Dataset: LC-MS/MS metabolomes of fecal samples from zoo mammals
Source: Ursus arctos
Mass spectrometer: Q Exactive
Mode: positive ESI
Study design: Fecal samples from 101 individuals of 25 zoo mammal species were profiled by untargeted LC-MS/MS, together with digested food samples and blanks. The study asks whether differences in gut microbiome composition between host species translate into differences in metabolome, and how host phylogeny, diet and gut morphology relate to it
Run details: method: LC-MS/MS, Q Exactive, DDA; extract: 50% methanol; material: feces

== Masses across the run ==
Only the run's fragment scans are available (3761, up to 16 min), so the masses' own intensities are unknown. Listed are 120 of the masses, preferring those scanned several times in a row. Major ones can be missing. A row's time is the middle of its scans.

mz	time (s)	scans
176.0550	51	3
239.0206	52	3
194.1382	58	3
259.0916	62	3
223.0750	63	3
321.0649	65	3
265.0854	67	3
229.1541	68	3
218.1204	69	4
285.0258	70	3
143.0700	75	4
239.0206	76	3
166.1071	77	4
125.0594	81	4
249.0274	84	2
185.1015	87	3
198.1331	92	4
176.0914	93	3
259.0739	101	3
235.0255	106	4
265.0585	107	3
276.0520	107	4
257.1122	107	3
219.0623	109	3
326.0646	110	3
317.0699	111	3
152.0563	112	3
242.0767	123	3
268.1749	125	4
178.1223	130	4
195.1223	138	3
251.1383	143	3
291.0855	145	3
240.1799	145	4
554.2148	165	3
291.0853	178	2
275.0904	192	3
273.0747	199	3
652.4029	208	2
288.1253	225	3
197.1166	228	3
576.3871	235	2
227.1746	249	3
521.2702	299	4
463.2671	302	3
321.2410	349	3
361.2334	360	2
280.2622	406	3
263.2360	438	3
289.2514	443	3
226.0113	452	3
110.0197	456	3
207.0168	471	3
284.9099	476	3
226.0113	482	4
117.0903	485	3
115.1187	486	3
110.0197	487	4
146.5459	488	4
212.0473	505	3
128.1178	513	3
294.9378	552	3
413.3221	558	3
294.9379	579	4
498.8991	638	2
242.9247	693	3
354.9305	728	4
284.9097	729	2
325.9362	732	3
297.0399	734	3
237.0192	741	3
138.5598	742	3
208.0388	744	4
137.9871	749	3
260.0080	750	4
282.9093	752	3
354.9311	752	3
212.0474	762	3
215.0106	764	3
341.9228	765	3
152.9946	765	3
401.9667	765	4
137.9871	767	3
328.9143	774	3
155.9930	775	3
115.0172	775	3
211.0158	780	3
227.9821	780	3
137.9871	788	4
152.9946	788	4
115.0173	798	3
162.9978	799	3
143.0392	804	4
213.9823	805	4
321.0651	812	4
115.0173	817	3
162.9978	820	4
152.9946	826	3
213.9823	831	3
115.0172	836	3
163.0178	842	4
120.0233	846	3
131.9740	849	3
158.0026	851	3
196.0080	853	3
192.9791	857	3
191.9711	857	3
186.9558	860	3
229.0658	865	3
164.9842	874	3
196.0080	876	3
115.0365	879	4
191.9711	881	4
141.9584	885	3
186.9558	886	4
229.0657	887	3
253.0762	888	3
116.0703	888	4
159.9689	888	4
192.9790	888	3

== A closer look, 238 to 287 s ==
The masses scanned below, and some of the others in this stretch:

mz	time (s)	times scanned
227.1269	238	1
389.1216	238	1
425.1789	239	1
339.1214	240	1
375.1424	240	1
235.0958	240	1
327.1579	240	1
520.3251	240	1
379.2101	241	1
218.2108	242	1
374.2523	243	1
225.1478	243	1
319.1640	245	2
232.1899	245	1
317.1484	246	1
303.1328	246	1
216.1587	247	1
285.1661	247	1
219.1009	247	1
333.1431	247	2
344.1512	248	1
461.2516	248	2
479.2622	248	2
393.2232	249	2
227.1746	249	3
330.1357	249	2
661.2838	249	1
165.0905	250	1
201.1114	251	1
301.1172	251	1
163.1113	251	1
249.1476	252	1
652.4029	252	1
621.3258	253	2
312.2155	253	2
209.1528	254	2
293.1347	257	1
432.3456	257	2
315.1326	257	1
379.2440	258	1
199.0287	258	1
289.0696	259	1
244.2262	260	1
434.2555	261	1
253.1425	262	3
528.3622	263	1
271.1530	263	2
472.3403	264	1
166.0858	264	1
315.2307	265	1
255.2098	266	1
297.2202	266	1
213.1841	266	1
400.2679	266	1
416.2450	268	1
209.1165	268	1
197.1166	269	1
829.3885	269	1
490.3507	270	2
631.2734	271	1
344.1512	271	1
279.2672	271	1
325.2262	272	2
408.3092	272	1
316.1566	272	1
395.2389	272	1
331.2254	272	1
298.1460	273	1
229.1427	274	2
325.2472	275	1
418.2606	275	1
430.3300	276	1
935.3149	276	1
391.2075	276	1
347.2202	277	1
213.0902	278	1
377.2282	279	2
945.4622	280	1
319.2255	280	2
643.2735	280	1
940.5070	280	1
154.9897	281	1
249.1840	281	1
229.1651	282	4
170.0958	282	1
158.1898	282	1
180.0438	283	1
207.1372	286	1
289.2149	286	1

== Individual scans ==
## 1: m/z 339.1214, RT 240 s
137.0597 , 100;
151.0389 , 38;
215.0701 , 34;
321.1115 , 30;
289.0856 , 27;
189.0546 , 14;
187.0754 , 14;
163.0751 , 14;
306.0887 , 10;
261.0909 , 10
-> Ion formula C20H19O5+; adduct and structure open. Estimated probability 1.00.
Annotated peaks: 321.1115 C20H17O4+; 306.0887 C19H14O4+•; 289.0856 C19H13O3+; 261.0909 C18H13O2+; 215.0701 C13H11O3+; 189.0546 C11H9O3+; 187.0754 C12H11O2+; 163.0751 C10H11O2+; 151.0389 C8H7O3+; 137.0597 C8H9O2+

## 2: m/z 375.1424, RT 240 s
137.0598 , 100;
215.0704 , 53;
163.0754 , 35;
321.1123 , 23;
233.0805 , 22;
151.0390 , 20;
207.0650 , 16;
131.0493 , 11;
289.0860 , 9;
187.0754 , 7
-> Ion formula C20H23O7+; adduct and structure open. Estimated probability 1.00.
Annotated peaks: 321.1123 C20H17O4+; 289.0860 C19H13O3+; 233.0805 C13H13O4+; 215.0704 C13H11O3+; 207.0650 C11H11O4+; 187.0754 C12H11O2+; 163.0754 C10H11O2+; 151.0390 C8H7O3+; 137.0598 C8H9O2+; 131.0493 C9H7O+

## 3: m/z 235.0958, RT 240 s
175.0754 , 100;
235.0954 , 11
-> Likely formula C13H14O4 ([M+H]+, ion C13H15O4+). Estimated probability 0.83.
Annotated peaks: 235.0954 precursor; 175.0754 C11H11O2+

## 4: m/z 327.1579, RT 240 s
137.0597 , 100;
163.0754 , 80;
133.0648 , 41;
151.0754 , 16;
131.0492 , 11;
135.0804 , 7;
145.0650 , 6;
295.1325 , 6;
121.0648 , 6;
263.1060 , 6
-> Ion formula C20H23O4+; adduct and structure open. Estimated probability 1.00.
Annotated peaks: 295.1325 C19H19O3+; 263.1060 C18H15O2+; 163.0754 C10H11O2+; 151.0754 C9H11O2+; 145.0650 C10H9O+; 137.0597 C8H9O2+; 135.0804 C9H11O+; 133.0648 C9H9O+; 131.0492 C9H7O+; 121.0648 C8H9O+

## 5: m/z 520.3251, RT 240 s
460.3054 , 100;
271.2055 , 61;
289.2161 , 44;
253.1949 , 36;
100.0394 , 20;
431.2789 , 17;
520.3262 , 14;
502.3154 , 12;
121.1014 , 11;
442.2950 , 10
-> Likely formula C29H45NO7 ([M+H]+, ion C29H46NO7+). Estimated probability 0.81.
Annotated peaks: 520.3262 precursor; 502.3154 C29H44NO6+; 460.3054 C27H42NO5+; 442.2950 C27H40NO4+; 431.2789 C26H39O5+; 289.2161 C19H29O2+; 271.2055 C19H27O+; 253.1949 C19H25+; 121.1014 C9H13+; 100.0394 C4H6NO2+

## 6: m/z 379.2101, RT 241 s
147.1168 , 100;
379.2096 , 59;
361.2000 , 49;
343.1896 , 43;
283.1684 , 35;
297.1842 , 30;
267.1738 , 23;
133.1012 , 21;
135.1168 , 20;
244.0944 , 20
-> Formula only (level 4): C21H30O6, [M+H]+.
Annotated peaks: 379.2096 precursor; 361.2000 C21H29O5+; 343.1896 C21H27O4+; 297.1842 C20H25O2+; 283.1684 C19H23O2+; 267.1738 C19H23O+; 244.0944 C11H16O6+•; 147.1168 C11H15+; 135.1168 C10H15+; 133.1012 C10H13+

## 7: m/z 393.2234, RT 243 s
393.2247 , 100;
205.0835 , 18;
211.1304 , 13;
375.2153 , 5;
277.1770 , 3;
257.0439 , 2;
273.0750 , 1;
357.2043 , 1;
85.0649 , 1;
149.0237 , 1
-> Likely formula C20H34O6 ([M+Na]+, ion C20H34NaO6+). Estimated probability 0.96.
Annotated peaks: 393.2247 precursor; 375.2153 C20H32NaO5+; 277.1770 C15H26NaO3+; 211.1304 C10H20NaO3+; 205.0835 C10H14NaO3+; 149.0237 C8H5O3+; 85.0649 C5H9O+

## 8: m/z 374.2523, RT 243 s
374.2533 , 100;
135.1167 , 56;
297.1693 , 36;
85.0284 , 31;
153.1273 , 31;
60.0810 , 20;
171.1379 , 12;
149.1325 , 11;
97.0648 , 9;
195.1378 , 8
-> CAR 12:1;O2, C19H35NO6, [M+H]+; acylcarnitine by its class-specific fragments. The places of the oxygens and of any double bond are not determined.
Annotated peaks: 374.2533 precursor; 297.1693 C16H25O5+; 195.1378 C12H19O2+; 171.1379 C10H19O2+; 153.1273 C10H17O+; 149.1325 C11H17+; 135.1167 C10H15+; 97.0648 C6H9O+; 85.0284 C4H5O2+; 60.0810 C3H10N+

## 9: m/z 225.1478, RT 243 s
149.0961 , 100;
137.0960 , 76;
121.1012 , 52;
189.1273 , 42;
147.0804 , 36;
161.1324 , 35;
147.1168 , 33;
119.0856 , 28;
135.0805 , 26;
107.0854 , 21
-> Ion formula C13H21O3+; adduct and structure open. Estimated probability 1.00.
Annotated peaks: 189.1273 C13H17O+; 161.1324 C12H17+; 149.0961 C10H13O+; 147.1168 C11H15+; 147.0804 C10H11O+; 137.0960 C9H13O+; 135.0805 C9H11O+; 121.1012 C9H13+; 119.0856 C9H11+; 107.0854 C8H11+

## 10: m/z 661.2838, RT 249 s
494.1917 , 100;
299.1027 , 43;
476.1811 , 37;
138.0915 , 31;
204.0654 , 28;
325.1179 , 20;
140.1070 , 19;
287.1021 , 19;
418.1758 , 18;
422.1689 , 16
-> Likely formula C35H40N4O9 ([M+H]+, ion C35H41N4O9+). Estimated probability 0.88.
Annotated peaks: 494.1917 C26H28N3O7+; 476.1811 C26H26N3O6+; 422.1689 C20H26N2O8+•; 418.1758 C24H24N3O4+; 325.1179 C18H17N2O4+; 299.1027 C16H15N2O4+; 287.1021 C15H15N2O4+; 204.0654 C11H10NO3+; 140.1070 C8H14NO+; 138.0915 C8H12NO+

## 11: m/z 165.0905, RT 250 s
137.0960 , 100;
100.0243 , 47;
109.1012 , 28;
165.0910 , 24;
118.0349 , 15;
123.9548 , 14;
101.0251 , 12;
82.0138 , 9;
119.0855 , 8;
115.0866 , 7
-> Tentative composition C10H13O2+. Estimated probability 0.82.
Annotated peaks: 165.0910 precursor; 137.0960 C9H13O+; 119.0855 C9H11+; 109.1012 C8H13+

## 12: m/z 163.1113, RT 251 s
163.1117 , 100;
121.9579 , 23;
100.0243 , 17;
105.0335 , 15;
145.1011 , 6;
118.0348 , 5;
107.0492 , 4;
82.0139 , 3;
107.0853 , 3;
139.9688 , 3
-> Ion formula C11H15O+; adduct and structure open. Possibly formed in the source.

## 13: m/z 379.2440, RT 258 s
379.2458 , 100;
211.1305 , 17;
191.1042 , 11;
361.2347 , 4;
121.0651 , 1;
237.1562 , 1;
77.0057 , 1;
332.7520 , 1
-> Tentative composition C20H36NaO5+. Estimated probability 0.74.
Annotated peaks: 379.2458 precursor; 361.2347 C20H34NaO4+; 211.1305 C10H20NaO3+; 191.1042 C10H16NaO2+; 121.0651 C8H9O+

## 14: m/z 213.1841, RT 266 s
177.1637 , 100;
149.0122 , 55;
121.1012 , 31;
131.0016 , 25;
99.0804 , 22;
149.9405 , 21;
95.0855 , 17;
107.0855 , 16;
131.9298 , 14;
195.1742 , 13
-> Likely formula C13H24O2 ([M+H]+, ion C13H25O2+). Estimated probability 0.87.
Annotated peaks: 195.1742 C13H23O+; 177.1637 C13H21+; 107.0855 C8H11+; 99.0804 C6H11O+; 95.0855 C7H11+

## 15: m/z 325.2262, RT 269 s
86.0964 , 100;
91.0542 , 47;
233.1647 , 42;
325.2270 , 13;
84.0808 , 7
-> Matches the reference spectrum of Denatonium. Formula C21H29N2O, ion [M]+, structure CC[N+](CC)(CC(=O)Nc1c(C)cccc1C)Cc1ccccc1.
Annotated peaks: 325.2270 precursor; 233.1647 C14H21N2O+; 91.0542 C7H7+ benzyl/tropylium; 86.0964 C5H12N+; 84.0808 C5H10N+

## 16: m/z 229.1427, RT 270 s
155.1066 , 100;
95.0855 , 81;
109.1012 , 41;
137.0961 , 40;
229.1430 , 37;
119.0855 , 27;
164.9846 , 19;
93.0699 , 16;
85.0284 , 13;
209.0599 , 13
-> Likely formula C12H20O4 ([M+H]+, ion C12H21O4+). Estimated probability 0.94.
Annotated peaks: 229.1430 precursor; 155.1066 C9H15O2+; 137.0961 C9H13O+; 119.0855 C9H11+; 109.1012 C8H13+; 95.0855 C7H11+; 93.0699 C7H9+; 85.0284 C4H5O2+

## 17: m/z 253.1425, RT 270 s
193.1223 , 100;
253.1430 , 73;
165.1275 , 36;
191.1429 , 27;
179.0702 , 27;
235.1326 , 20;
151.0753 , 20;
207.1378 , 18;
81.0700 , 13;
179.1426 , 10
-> Ion formula C14H21O4+; adduct and structure open. Estimated probability 1.00.
Annotated peaks: 253.1430 precursor; 235.1326 C14H19O3+; 207.1378 C13H19O2+; 193.1223 C12H17O2+; 191.1429 C13H19O+; 179.1426 C12H19O+; 179.0702 C10H11O3+; 165.1275 C11H17O+; 151.0753 C9H11O2+; 81.0700 C6H9+

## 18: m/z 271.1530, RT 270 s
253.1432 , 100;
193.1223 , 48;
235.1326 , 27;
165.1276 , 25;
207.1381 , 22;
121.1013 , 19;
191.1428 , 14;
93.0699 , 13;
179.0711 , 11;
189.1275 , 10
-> Likely formula C14H22O5 ([M+H]+, ion C14H23O5+). Estimated probability 0.92.
Annotated peaks: 253.1432 C14H21O4+; 235.1326 C14H19O3+; 207.1381 C13H19O2+; 193.1223 C12H17O2+; 191.1428 C13H19O+; 189.1275 C13H17O+; 165.1276 C11H17O+; 121.1013 C9H13+; 93.0699 C7H9+

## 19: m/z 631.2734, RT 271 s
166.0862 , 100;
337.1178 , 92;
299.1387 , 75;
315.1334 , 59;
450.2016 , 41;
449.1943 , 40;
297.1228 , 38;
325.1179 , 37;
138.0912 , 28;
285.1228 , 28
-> Tentatively Brassica napus non-fluorescent chlorophyll catabolite 3, C=CC1=C(C)C(Cc2[nH]c(C3c4[nH]c(Cc5[nH]c(C=O)c(C)c5CCO)c(C)c4C(=O)C3C(=O)O)c(CCC(=O)O)c2C)NC1=O or a related isomer (C34H38N4O8, [M+H]+). Estimated probability 0.50.
Annotated peaks: 450.2016 C25H28N3O5+; 337.1178 C19H17N2O4+; 325.1179 C18H17N2O4+; 315.1334 C17H19N2O4+; 299.1387 C17H19N2O3+; 297.1228 C17H17N2O3+; 285.1228 C16H17N2O3+; 166.0862 C9H12NO2+; 138.0912 C8H12NO+
Candidates for C34H38N4O8 [M+H]+, with the chance of each: Brassica napus non-fluorescent chlorophyll catabolite 3, C=CC1=C(C)C(Cc2[nH]c(C3c4[nH]c(Cc5[nH]c(C=O)c(C)c5CCO)c(C)c4C(=O)C3C(=O)O)c(CCC(=O)O)c2C)NC1=O (0.42); none of these (0.58)

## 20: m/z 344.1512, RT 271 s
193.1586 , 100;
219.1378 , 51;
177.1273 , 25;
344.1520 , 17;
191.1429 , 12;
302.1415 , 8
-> Tentative composition C16H26NO5S+. Estimated probability 0.77.
Annotated peaks: 344.1520 precursor; 302.1415 C14H24NO4S+; 219.1378 C14H19O2+; 193.1586 C13H21O+; 191.1429 C13H19O+; 177.1273 C12H17O+

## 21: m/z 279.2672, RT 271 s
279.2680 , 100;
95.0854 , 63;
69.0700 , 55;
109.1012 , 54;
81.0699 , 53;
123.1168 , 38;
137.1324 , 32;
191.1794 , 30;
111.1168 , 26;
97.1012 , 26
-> Ion formula C19H35O+; adduct and structure open. Estimated probability 1.00.
Annotated peaks: 279.2680 precursor; 191.1794 C14H23+; 137.1324 C10H17+; 123.1168 C9H15+; 111.1168 C8H15+; 109.1012 C8H13+; 97.1012 C7H13+; 95.0854 C7H11+; 81.0699 C6H9+; 69.0700 C5H9+

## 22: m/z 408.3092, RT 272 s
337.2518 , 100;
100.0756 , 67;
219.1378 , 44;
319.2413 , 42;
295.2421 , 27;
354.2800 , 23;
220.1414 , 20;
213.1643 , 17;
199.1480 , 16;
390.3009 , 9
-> Ion formula C24H42NO4+; adduct and structure open. Estimated probability 0.99.
Annotated peaks: 390.3009 C24H40NO3+; 354.2800 C24H36NO+; 337.2518 C24H33O+; 319.2413 C24H31+; 295.2421 C22H31+; 219.1378 C14H19O2+; 213.1643 C16H21+; 199.1480 C15H19+; 100.0756 C5H10NO+

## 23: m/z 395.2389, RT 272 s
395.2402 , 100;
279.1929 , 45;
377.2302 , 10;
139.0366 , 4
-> Ion formula C20H36NaO6+; adduct and structure open. Estimated probability 0.97.
Annotated peaks: 395.2402 precursor; 377.2302 C20H34NaO5+; 279.1929 C15H28NaO3+; 139.0366 C5H8NaO3+

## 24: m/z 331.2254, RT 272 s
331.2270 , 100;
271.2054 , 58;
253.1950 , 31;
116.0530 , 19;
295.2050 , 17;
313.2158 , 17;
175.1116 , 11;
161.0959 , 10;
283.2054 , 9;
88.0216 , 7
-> Ion formula C21H31O3+; adduct and structure open. Estimated probability 1.00.
Annotated peaks: 331.2270 precursor; 313.2158 C21H29O2+; 295.2050 C21H27O+; 283.2054 C20H27O+; 271.2054 C19H27O+; 253.1950 C19H25+; 175.1116 C12H15O+; 161.0959 C11H13O+
Candidates for C21H30O3 [M+H]+, with the chance of each: CC(=O)OC1CCC2(C)C(CCC3C4=CCC(=O)C4(C)CCC32)C1 (0.07); CC(=O)OC1CCC2(C)C(CCC3C4=CC(=O)CC4(C)CCC32)C1 (0.07); CC(=O)OC1CCC2(C)C(CCC3C4CCC(=O)C(C)=C4CC32)C1 (0.05); CC(=O)OC1CCC2(C)C3=CC(=O)C4(C)CCCC4C3CCC2C1 (0.04); none of these (0.77)

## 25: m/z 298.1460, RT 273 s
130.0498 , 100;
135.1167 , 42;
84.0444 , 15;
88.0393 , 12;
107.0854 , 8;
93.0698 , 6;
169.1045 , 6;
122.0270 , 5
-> Ion formula C15H24NO3S+; adduct and structure open. Another ion of the same compound would help confirm this. Estimated probability 0.91.
Annotated peaks: 169.1045 C10H17S+; 135.1167 C10H15+; 130.0498 C5H8NO3+; 122.0270 C3H8NO2S+; 107.0854 C8H11+; 93.0698 C7H9+; 88.0393 C3H6NO2+; 84.0444 C4H6NO+

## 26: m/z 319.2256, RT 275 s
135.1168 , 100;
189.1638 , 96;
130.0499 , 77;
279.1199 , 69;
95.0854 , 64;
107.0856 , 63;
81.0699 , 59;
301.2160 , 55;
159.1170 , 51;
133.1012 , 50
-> Ion formula C20H31O3+; adduct and structure open. Estimated probability 0.99.
Annotated peaks: 301.2160 C20H29O2+; 189.1638 C14H21+; 159.1170 C12H15+; 135.1168 C10H15+; 133.1012 C10H13+; 107.0856 C8H11+; 95.0854 C7H11+; 81.0699 C6H9+

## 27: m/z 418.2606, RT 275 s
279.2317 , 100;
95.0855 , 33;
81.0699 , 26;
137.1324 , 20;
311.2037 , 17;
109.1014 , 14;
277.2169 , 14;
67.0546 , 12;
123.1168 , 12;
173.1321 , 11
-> Likely formula C21H39NO5S ([M+H]+, ion C21H40NO5S+). Estimated probability 0.84.
Annotated peaks: 311.2037 C18H31O2S+; 279.2317 C18H31O2+; 277.2169 C18H29O2+; 173.1321 C13H17+; 137.1324 C10H17+; 123.1168 C9H15+; 109.1014 C8H13+; 95.0855 C7H11+; 81.0699 C6H9+; 67.0546 C5H7+
Candidates for C21H39NO5S [M+H]+, with the chance of each: CCCCCC(O)C(CC=CCCCCCCCC(=O)O)SCC(N)C(=O)O (in silico) (0.12); none of these (0.88)

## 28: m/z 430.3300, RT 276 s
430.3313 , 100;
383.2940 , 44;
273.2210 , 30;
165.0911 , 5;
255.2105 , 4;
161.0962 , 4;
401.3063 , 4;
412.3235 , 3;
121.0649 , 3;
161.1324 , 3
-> Tentative composition C27H44NO3+. Possibly formed in the source. Estimated probability 0.74.
Annotated peaks: 430.3313 precursor; 401.3063 C26H41O3+; 383.2940 C26H39O2+; 273.2210 C19H29O+; 255.2105 C19H27+; 165.0911 C10H13O2+; 161.1324 C12H17+; 161.0962 C11H13O+; 121.0649 C8H9O+

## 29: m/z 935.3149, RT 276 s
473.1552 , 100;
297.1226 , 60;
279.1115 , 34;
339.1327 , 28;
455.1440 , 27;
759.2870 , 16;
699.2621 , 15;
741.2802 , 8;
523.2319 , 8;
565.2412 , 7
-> Likely formula C45H50N4O18 ([M+H]+, ion C45H51N4O18+). Estimated probability 0.76.
Annotated peaks: 759.2870 C39H43N4O12+; 699.2621 C31H43N2O16+; 523.2319 C30H35O8+; 473.1552 C23H25N2O9+; 297.1226 C17H17N2O3+

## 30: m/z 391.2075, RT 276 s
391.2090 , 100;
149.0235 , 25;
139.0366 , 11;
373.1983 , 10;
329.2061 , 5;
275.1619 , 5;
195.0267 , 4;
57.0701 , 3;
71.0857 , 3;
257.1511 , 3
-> Likely formula C20H32O6 ([M+Na]+, ion C20H32NaO6+). Estimated probability 0.95. Class: Fatty Acyls.
Annotated peaks: 391.2090 precursor; 373.1983 C20H30NaO5+; 275.1619 C15H24NaO3+; 257.1511 C15H22NaO2+; 195.0267 C7H8NaO5+; 149.0235 C8H5O3+; 139.0366 C5H8NaO3+; 71.0857 C5H11+; 57.0701 C4H9+

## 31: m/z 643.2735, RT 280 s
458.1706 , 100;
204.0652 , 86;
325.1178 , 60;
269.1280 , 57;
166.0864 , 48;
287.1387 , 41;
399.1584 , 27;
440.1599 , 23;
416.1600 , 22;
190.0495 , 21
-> [M+H]+ of C35H38N4O8; probably Ep-PxB-6, C=CC1=C(C)C(=Cc2[nH]c(C3c4[nH]c(Cc5[nH]c(C=O)c(C)c5CCO)c(C)c4C(=O)C3C(=O)OC)c(CCC(=O)O)c2C)NC1=O or a near isomer. Estimated probability 0.89.
Annotated peaks: 458.1706 C26H24N3O5+; 440.1599 C26H22N3O4+; 416.1600 C24H22N3O4+; 399.1584 C26H23O4+; 325.1178 C18H17N2O4+; 287.1387 C16H19N2O3+; 269.1280 C16H17N2O2+; 204.0652 C11H10NO3+; 190.0495 C10H8NO3+; 166.0864 C9H12NO2+
Candidates for C35H38N4O8 [M+H]+, with the chance of each: Ep-PxB-6, C=CC1=C(C)C(=Cc2[nH]c(C3c4[nH]c(Cc5[nH]c(C=O)c(C)c5CCO)c(C)c4C(=O)C3C(=O)OC)c(CCC(=O)O)c2C)NC1=O (0.33); none of these (0.67)

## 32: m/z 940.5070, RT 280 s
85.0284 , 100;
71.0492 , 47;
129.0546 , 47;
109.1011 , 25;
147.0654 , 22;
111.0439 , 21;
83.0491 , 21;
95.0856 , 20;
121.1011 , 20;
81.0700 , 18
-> [M+NH4]+ of C44H74O20: Hexsose-deoxyHexose + Hexsose-deoxyHexose + C20H32, C=CC(C)(CCC=C(C)CCC=C(C)CCC=C(C)COC1OC(COC2OC(C)C(O)C(O)C2O)C(O)C(O)C1O)OC1OC(CO)C(OC2OC(C)C(O)C(O)C2O)C(O)C1O, or an isomer much like it. Estimated probability 0.96.
Annotated peaks: 147.0654 C6H11O4+; 129.0546 C6H9O3+; 121.1011 C9H13+; 111.0439 C6H7O2+; 109.1011 C8H13+; 95.0856 C7H11+; 85.0284 C4H5O2+; 83.0491 C5H7O+; 81.0700 C6H9+; 71.0492 C4H7O+

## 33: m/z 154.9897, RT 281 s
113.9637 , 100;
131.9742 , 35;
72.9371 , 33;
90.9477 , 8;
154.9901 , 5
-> Likely inorganic or metal-containing ion. Estimated probability 0.80.

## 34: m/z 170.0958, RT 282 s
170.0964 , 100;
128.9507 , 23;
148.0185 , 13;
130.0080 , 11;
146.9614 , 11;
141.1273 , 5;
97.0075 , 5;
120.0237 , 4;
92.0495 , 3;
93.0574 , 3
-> Tentative composition C12H12N+.

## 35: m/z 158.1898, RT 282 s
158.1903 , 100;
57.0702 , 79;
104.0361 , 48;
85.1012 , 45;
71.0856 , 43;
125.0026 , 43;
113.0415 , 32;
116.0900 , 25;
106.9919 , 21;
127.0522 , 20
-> Ion formula C10H24N+; adduct and structure open.

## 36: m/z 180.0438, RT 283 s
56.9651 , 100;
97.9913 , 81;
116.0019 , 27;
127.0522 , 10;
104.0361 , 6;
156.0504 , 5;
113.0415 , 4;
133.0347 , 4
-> Reads as calcium adduct ion (CaC6H10N3O+). Estimated probability 0.94.

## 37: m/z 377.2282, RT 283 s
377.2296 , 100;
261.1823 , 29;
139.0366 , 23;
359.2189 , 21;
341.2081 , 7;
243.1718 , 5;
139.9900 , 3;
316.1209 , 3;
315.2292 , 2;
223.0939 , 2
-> Likely formula C20H34O5 ([M+Na]+, ion C20H34NaO5+). Estimated probability 0.95.
Annotated peaks: 377.2296 precursor; 359.2189 C20H32NaO4+; 315.2292 C19H32NaO2+; 261.1823 C15H26NaO2+; 243.1718 C15H24NaO+; 223.0939 C10H16NaO4+; 139.0366 C5H8NaO3+

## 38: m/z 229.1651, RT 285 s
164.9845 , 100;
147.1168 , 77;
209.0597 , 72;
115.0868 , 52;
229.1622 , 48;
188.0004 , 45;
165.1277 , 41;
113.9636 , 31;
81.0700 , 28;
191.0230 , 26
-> Ion formula C10H21N4O2+; adduct and structure open. This scan alone may not settle the call. Some main peaks are unassigned, so the spectrum may be mixed.

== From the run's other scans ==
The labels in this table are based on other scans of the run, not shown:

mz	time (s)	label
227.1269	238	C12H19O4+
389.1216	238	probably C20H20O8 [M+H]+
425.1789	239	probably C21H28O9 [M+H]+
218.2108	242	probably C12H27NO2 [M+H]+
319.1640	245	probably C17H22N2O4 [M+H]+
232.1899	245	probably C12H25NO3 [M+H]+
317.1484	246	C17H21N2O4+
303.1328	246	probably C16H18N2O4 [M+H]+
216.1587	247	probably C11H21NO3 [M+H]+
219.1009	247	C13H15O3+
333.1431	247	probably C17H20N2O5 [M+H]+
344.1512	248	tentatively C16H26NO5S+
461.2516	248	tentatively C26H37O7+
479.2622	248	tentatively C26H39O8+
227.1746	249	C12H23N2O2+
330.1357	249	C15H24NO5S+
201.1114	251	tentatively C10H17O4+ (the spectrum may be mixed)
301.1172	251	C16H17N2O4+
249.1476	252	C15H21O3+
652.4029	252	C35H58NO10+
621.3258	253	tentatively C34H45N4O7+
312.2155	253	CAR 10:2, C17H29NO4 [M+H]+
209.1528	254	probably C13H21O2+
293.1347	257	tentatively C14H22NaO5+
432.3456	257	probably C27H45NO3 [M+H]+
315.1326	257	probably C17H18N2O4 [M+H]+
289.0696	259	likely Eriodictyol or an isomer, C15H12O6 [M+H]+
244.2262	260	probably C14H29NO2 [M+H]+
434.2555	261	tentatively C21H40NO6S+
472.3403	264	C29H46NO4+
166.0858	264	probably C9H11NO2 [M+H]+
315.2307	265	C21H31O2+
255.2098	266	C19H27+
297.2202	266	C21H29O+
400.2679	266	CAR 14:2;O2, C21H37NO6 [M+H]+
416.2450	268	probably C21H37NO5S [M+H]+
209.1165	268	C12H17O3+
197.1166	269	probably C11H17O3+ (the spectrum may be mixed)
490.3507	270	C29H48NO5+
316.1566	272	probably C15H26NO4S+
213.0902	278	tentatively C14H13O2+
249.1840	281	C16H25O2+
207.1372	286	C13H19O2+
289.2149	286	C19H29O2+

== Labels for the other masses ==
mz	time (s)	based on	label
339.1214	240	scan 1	C20H19O5+
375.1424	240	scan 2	C20H23O7+
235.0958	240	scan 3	probably C13H14O4 [M+H]+
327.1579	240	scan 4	C20H23O4+
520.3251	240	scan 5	probably C29H45NO7 [M+H]+
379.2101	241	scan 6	probably C21H30O6 [M+H]+
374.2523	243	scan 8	CAR 12:1;O2, C19H35NO6 [M+H]+
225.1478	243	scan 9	C13H21O3+
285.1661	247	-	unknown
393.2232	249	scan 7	probably C20H34O6 [M+Na]+
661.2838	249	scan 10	probably C35H40N4O9 [M+H]+
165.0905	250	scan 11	tentatively C10H13O2+
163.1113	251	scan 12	probably C11H15O+
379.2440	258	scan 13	tentatively C20H36NaO5+
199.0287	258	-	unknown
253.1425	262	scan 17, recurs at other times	C14H21O4+ (perhaps background, or a peak's tail)
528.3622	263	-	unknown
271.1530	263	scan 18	probably C14H22O5 [M+H]+
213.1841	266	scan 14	probably C13H24O2 [M+H]+
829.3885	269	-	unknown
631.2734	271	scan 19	tentatively Brassica napus non-fluorescent chlorophyll catabolite 3 or an isomer, C34H38N4O8 [M+H]+
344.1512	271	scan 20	tentatively C16H26NO5S+
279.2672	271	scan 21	C19H35O+
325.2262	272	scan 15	putatively Denatonium, C21H29N2O [M]+, usually a lab contaminant
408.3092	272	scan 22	C24H42NO4+
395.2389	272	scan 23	C20H36NaO6+
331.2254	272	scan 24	C21H31O3+
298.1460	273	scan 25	probably C15H24NO3S+
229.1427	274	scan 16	probably C12H20O4 [M+H]+
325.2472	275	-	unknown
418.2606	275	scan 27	probably C21H39NO5S [M+H]+
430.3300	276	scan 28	tentatively C27H44NO3+
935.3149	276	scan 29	probably C45H50N4O18 [M+H]+
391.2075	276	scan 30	probably C20H32O6 [M+Na]+
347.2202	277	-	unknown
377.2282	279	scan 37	probably C20H34O5 [M+Na]+
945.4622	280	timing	probably [M+Na]+ of the molecule that gives 940.5070 (C44H74O20)
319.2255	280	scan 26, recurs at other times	C20H31O3+ (perhaps background, or a peak's tail)
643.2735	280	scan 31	likely Ep-PxB-6 or an isomer, C35H38N4O8 [M+H]+
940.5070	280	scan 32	Hexsose-deoxyHexose + Hexsose-deoxyHexose + C20H32 or an isomer, C44H74O20 [M+NH4]+
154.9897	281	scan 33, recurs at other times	probably an inorganic or metal-containing ion (perhaps background, or a peak's tail)
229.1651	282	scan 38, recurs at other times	probably C10H21N4O2+ (the spectrum may be mixed) (perhaps background, or a peak's tail)
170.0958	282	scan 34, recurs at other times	tentatively C12H12N+ (perhaps background, or a peak's tail)
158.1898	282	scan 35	probably C10H24N+
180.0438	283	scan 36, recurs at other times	probably a calcium adduct ion (perhaps background, or a peak's tail)

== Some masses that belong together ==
- At 280 s, 2 masses probably come from one molecule, Hexsose-deoxyHexose + Hexsose-deoxyHexose + C20H32 or an isomer (C44H74O20): 940.5070 [M+NH4]+ and 945.4622 [M+Na]+.